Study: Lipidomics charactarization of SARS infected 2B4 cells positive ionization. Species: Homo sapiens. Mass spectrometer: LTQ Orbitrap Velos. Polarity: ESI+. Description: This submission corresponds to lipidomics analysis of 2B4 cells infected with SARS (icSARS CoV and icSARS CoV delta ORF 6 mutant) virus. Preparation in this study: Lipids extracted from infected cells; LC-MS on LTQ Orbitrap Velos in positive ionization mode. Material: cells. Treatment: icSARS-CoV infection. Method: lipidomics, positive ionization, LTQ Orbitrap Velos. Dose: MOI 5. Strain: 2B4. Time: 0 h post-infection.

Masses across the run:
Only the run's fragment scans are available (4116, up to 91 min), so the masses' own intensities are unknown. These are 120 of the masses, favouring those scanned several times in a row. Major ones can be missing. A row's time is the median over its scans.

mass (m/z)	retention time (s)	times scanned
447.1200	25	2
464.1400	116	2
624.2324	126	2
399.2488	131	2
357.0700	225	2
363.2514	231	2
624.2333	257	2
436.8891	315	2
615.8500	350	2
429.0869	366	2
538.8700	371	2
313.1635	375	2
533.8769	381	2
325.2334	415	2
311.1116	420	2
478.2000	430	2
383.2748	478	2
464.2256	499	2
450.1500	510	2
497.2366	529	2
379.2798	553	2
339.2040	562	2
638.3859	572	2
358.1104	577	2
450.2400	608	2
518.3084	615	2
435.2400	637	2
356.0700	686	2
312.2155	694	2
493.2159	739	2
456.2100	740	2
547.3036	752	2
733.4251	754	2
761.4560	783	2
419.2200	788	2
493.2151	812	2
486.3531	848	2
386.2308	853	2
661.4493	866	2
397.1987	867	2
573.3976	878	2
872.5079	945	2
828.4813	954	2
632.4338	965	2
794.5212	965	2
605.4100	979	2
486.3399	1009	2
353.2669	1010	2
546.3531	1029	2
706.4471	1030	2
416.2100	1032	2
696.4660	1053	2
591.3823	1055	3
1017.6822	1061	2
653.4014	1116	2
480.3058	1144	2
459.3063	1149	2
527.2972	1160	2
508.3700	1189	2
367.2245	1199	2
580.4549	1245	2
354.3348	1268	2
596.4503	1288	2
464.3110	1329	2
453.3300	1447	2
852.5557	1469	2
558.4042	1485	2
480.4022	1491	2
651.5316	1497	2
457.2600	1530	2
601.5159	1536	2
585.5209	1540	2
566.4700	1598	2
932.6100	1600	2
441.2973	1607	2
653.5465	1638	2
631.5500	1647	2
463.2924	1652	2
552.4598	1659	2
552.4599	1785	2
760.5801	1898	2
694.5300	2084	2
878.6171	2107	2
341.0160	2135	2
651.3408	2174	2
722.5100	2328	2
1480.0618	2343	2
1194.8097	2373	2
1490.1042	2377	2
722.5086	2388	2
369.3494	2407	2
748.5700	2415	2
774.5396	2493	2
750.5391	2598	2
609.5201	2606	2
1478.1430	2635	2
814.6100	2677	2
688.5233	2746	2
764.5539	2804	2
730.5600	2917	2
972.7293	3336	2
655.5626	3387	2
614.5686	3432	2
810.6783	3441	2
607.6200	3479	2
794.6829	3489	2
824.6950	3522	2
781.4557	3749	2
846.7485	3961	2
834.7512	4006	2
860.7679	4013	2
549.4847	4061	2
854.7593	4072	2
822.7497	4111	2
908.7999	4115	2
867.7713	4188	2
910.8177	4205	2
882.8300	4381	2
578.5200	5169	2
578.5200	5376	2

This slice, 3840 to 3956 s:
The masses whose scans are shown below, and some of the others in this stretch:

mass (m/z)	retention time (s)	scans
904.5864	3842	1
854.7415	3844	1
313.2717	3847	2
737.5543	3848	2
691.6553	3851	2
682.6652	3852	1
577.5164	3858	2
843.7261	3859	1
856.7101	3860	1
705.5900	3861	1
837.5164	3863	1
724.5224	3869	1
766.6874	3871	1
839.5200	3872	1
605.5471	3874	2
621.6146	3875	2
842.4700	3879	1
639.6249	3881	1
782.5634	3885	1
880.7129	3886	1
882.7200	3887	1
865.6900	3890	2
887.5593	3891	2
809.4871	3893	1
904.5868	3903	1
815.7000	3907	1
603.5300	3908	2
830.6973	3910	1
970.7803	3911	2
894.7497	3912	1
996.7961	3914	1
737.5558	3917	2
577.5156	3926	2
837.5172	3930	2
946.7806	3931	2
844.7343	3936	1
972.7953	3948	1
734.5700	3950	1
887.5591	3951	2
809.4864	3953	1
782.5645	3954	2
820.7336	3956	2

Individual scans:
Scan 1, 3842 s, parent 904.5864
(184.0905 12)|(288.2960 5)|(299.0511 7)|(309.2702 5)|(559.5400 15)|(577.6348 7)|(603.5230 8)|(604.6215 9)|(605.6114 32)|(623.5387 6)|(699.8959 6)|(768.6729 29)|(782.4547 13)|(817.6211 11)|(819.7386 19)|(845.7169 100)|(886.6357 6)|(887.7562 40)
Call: Ion formula probably C47H87NO13P+. Some main peaks are unassigned, so the spectrum may be mixed.

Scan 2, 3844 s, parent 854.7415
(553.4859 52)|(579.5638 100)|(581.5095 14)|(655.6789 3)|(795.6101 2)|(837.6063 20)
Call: The ion is C51H100NO8+. A better scan would help confirm this.

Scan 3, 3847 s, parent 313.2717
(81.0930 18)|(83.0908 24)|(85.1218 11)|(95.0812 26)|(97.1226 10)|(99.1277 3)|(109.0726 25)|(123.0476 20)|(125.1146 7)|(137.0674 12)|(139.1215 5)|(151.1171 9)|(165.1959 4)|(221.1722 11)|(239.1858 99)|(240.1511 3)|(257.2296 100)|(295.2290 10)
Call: The ion is C19H37O3+. A better scan would help confirm this. Some main peaks are unassigned, so the spectrum may be mixed.

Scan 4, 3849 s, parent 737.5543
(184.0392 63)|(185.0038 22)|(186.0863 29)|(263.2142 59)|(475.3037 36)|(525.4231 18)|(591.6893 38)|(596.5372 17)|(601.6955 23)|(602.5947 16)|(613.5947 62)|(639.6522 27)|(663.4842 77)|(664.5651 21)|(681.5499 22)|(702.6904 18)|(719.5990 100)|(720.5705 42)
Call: Ion formula probably C42H78N2O6P+. A better scan would help confirm this.

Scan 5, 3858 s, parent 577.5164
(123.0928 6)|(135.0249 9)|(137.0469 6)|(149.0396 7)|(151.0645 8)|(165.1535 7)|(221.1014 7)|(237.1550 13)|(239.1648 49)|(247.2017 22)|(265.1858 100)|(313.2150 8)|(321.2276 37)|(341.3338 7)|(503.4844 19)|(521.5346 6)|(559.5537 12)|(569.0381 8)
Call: The ion is C37H69O4+. A better scan would help confirm this.

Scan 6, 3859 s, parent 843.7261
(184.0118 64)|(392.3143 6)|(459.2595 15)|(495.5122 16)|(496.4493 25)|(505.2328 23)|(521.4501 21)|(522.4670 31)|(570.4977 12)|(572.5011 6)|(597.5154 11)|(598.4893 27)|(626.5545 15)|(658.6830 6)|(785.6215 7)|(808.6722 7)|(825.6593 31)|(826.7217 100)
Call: A weak lead: SM 44:1;O2, C49H100N2O6P, [M]+. (p = 0.56).
Peak assignments:
- 658.6830: C45H88NO+
- 570.4977: C34H69NO3P+
- 495.5122: C33H67O2+
- 392.3143: C24H42NO3+

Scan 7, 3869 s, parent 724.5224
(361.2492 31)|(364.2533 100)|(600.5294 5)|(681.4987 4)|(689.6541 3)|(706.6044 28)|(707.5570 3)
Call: Ion formula probably C41H75NO7P+.

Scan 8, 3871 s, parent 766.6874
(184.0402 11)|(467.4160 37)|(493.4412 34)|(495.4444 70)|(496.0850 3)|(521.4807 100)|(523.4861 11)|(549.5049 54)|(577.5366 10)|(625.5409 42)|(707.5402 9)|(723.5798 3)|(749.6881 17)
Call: Ion formula probably C47H92NO6+.

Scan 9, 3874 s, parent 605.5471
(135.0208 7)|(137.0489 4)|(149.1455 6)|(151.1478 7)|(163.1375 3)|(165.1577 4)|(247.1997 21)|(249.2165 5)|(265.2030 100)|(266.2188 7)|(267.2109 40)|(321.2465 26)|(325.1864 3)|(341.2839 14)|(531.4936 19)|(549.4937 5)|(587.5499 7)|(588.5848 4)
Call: Ion formula probably C39H73O4+. A better scan would help confirm this.

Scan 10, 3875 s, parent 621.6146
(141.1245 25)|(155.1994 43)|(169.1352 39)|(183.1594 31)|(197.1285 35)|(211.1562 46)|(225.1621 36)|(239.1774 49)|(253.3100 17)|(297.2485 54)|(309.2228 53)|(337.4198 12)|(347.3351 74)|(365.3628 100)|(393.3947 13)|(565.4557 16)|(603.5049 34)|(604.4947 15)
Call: Ion formula probably C41H81O3+. A better scan would help confirm this. Some main peaks are unassigned, so the spectrum may be mixed.

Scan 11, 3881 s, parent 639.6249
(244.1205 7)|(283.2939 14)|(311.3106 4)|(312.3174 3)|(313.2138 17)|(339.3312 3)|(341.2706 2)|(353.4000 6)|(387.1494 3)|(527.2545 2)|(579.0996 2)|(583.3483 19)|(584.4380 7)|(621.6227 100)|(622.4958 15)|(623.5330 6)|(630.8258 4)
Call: Ion formula probably C41H83O4+. A better scan would help confirm this.

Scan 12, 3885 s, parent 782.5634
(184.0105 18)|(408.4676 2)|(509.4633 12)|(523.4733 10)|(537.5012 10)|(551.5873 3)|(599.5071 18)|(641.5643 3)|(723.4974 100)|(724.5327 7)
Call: Ion formula probably C42H82NNaO8P+. A better scan would help confirm this.

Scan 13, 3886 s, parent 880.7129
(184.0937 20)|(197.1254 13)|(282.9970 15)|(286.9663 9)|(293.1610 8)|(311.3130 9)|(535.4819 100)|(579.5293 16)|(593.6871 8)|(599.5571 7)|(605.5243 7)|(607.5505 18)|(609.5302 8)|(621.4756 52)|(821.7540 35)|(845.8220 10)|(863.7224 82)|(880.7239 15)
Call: Ion formula probably C52H99NO7P+. A better scan would help confirm this.

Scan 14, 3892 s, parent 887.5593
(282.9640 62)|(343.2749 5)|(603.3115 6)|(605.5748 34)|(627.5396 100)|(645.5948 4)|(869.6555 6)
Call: Likely formula C45H85O13P ([M+Na]+, ion C45H85NaO13P+). A better scan would help confirm this. (p = 0.93).
Peak assignments:
- 627.5396: C36H77NaO4P+

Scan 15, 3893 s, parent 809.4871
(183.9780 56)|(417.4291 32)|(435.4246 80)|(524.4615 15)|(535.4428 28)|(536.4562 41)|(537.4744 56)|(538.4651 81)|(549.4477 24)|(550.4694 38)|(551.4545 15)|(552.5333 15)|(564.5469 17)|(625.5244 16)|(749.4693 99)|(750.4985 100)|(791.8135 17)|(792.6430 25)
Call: Ion formula probably C44H70N2NaO10+. (p = 0.53).
Structure candidates for C44H70N2O10 [M+Na]+, most likely first:
- C=C(OC)C(=O)NCC(O)CC(CC=C(C)C=CC(C)CC1OC(CC2CC(OC)CC(C(C)C=C(C)C=CC=CC)O2)C(C)CC1(C)OC(C)=O)OC(N)=O (in silico) (0.11)
- something else (0.89)
Peak assignments:
- 749.4693: C42H66N2NaO8+ (loss of C2H4O2)
- 552.5333: C38H68N2+•
- 524.4615: C30H63NNaO4+

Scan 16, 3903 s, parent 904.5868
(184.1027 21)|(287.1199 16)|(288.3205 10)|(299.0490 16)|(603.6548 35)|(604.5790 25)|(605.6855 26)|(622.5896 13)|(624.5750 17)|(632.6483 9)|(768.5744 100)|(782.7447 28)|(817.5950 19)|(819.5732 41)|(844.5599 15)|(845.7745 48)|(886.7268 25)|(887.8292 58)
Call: Ion formula probably C47H87NO13P+.

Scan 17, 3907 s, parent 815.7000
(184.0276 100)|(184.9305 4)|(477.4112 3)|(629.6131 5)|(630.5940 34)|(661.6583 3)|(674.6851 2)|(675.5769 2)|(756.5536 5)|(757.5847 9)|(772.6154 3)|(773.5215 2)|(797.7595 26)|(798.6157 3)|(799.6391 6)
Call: Ion formula probably C47H96N2O6P+. A better scan would help confirm this. (p = 0.69).
Peak assignments:
- 630.5940: C38H81NO3P+
- 184.0276: C8H9O3P+•

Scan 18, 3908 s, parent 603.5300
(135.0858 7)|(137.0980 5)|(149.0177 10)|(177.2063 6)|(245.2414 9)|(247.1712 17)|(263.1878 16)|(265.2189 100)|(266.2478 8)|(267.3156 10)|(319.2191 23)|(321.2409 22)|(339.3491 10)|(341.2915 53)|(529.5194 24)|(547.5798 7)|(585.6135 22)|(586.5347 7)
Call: Ion formula probably C39H71O4+. A better scan would help confirm this.

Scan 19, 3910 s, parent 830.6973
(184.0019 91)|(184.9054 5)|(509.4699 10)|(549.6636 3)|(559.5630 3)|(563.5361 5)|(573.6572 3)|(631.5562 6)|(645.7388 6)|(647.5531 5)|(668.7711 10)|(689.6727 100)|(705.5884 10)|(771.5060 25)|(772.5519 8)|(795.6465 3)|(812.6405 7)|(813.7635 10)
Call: Ion formula probably C48H97NO7P+.

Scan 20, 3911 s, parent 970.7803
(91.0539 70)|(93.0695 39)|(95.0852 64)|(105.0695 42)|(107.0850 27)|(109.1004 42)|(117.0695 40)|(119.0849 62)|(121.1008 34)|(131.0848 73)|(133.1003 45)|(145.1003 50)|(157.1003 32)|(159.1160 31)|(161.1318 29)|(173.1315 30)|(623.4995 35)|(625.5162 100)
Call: Ion formula probably C63H104NO6+.
Peak assignments:
- 625.5162: C41H69O4+
- 623.4995: C41H67O4+
- 173.1315: C13H17+
- 161.1318: C12H17+
- 159.1160: C12H15+
- 157.1003: C12H13+
- 145.1003: C11H13+
- 133.1003: C10H13+
- 131.0848: C10H11+
- 121.1008: C9H13+
- 119.0849: C9H11+
- 117.0695: C9H9+
- 109.1004: C8H13+
- 107.0850: C8H11+
- 105.0695: C8H9+
- 95.0852: C7H11+
- 93.0695: C7H9+
- 91.0539: C7H7+

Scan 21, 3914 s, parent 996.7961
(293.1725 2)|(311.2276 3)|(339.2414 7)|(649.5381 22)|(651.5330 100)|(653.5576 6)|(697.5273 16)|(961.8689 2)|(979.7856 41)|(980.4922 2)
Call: Ion formula probably C65H106NO6+.
Peak assignments:
- 697.5273: C43H71NO6+•
- 651.5330: C43H71O4+
- 649.5381: C40H73O6+

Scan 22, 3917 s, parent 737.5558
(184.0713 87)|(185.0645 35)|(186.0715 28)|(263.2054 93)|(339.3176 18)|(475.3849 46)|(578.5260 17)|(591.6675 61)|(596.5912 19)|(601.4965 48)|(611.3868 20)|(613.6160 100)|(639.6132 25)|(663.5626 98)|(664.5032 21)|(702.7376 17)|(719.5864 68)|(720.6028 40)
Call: Ion formula probably C42H78N2O6P+.

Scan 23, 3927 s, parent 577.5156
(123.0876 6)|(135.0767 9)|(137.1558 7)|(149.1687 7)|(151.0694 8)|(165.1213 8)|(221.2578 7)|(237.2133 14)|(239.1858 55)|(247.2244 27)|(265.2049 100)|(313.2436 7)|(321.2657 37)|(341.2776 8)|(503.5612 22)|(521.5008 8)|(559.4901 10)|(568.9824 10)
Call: The ion is C37H69O4+. A better scan would help confirm this.

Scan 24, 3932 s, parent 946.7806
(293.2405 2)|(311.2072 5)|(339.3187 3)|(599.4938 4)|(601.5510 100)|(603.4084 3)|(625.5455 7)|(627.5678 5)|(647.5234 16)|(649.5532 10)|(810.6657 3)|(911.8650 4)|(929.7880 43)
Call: Likely formula C61H100O6 ([M+NH4]+, ion C61H104NO6+). A better scan would help confirm this. (p = 0.90).
Peak assignments:
- 649.5532: C44H73O3+
- 647.5234: C40H71O6+
- 627.5678: C42H75O3+
- 601.5510: C40H73O3+

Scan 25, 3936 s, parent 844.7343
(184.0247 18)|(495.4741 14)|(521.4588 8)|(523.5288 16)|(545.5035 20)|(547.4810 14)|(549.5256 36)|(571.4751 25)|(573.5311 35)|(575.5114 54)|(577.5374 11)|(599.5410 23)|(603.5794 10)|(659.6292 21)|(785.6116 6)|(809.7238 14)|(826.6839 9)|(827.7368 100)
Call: The ion is C53H98NO6+. (p = 0.93).
Peak assignments:
- 827.7368: C53H97NO5+•
- 809.7238: C53H95NO4+•
- 659.6292: C44H83O3+
- 549.5256: C39H67N+•
- 495.4741: C32H63O3+

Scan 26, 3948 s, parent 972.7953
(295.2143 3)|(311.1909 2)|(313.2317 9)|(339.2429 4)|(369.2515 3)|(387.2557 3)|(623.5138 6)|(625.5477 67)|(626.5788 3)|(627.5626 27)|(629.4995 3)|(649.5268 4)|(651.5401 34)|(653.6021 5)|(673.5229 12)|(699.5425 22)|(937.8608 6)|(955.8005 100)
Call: Ion formula probably C63H106NO6+.

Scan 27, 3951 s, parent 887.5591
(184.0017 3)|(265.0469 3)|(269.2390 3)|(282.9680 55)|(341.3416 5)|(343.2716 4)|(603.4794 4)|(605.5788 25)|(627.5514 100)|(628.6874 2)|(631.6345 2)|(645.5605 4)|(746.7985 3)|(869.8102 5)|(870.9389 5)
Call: Likely formula C45H85O13P ([M+Na]+, ion C45H85NaO13P+). A better scan would help confirm this. (p = 0.93).
Peak assignments:
- 627.5514: C38H75O6+
- 603.4794: C34H67O8+
- 341.3416: C22H45O2+

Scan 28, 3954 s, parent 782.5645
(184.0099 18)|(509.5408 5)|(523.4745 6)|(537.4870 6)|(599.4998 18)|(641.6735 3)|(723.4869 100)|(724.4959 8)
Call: The ion is C42H82NNaO8P+. A better scan would help confirm this.

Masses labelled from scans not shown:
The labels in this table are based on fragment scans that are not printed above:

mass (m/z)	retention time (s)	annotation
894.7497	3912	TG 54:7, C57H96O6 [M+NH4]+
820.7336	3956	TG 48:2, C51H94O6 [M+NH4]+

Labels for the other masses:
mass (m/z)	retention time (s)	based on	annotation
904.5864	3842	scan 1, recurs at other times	tentatively C47H87NO13P+ (the spectrum may be mixed) (perhaps background, or a peak's tail)
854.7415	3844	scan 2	probably C51H100NO8+
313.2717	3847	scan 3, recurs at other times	probably C19H37O3+ (the spectrum may be mixed) (perhaps background, or a peak's tail)
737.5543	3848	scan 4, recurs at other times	tentatively C42H78N2O6P+ (perhaps background, or a peak's tail)
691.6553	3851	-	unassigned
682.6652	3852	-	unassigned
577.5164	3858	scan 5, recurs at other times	probably C37H69O4+ (perhaps background, or a peak's tail)
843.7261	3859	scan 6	tentatively SM 44:1;O2, C49H100N2O6P [M]+
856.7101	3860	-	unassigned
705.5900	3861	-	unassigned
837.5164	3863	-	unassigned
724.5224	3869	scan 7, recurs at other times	tentatively C41H75NO7P+ (perhaps background, or a peak's tail)
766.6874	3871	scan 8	tentatively C47H92NO6+
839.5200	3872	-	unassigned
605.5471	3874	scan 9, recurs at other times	tentatively C39H73O4+ (perhaps background, or a peak's tail)
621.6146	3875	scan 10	tentatively C41H81O3+ (the spectrum may be mixed)
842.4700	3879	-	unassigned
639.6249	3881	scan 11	tentatively C41H83O4+
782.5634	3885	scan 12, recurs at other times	tentatively C42H82NNaO8P+ (perhaps background, or a peak's tail)
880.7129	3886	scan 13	tentatively C52H99NO7P+
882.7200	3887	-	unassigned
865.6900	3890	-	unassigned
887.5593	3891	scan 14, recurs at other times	probably C45H85O13P [M+Na]+ (perhaps background, or a peak's tail)
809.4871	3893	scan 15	tentatively C44H70N2NaO10+
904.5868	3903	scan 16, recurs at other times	tentatively C47H87NO13P+ (perhaps background, or a peak's tail)
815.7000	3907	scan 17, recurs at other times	tentatively C47H96N2O6P+ (perhaps background, or a peak's tail)
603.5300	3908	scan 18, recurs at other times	tentatively C39H71O4+ (perhaps background, or a peak's tail)
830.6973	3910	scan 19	tentatively C48H97NO7P+
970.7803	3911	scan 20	tentatively C63H104NO6+
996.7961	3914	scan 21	tentatively C65H106NO6+
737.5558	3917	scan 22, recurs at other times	tentatively C42H78N2O6P+ (perhaps background, or a peak's tail)
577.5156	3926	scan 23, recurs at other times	probably C37H69O4+ (perhaps background, or a peak's tail)
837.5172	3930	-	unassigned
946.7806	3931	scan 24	probably C61H100O6 [M+NH4]+
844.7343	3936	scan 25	C53H98NO6+
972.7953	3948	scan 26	tentatively C63H106NO6+
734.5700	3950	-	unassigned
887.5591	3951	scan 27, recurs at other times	probably C45H85O13P [M+Na]+ (perhaps background, or a peak's tail)
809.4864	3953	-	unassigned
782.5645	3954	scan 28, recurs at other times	probably C42H82NNaO8P+ (perhaps background, or a peak's tail)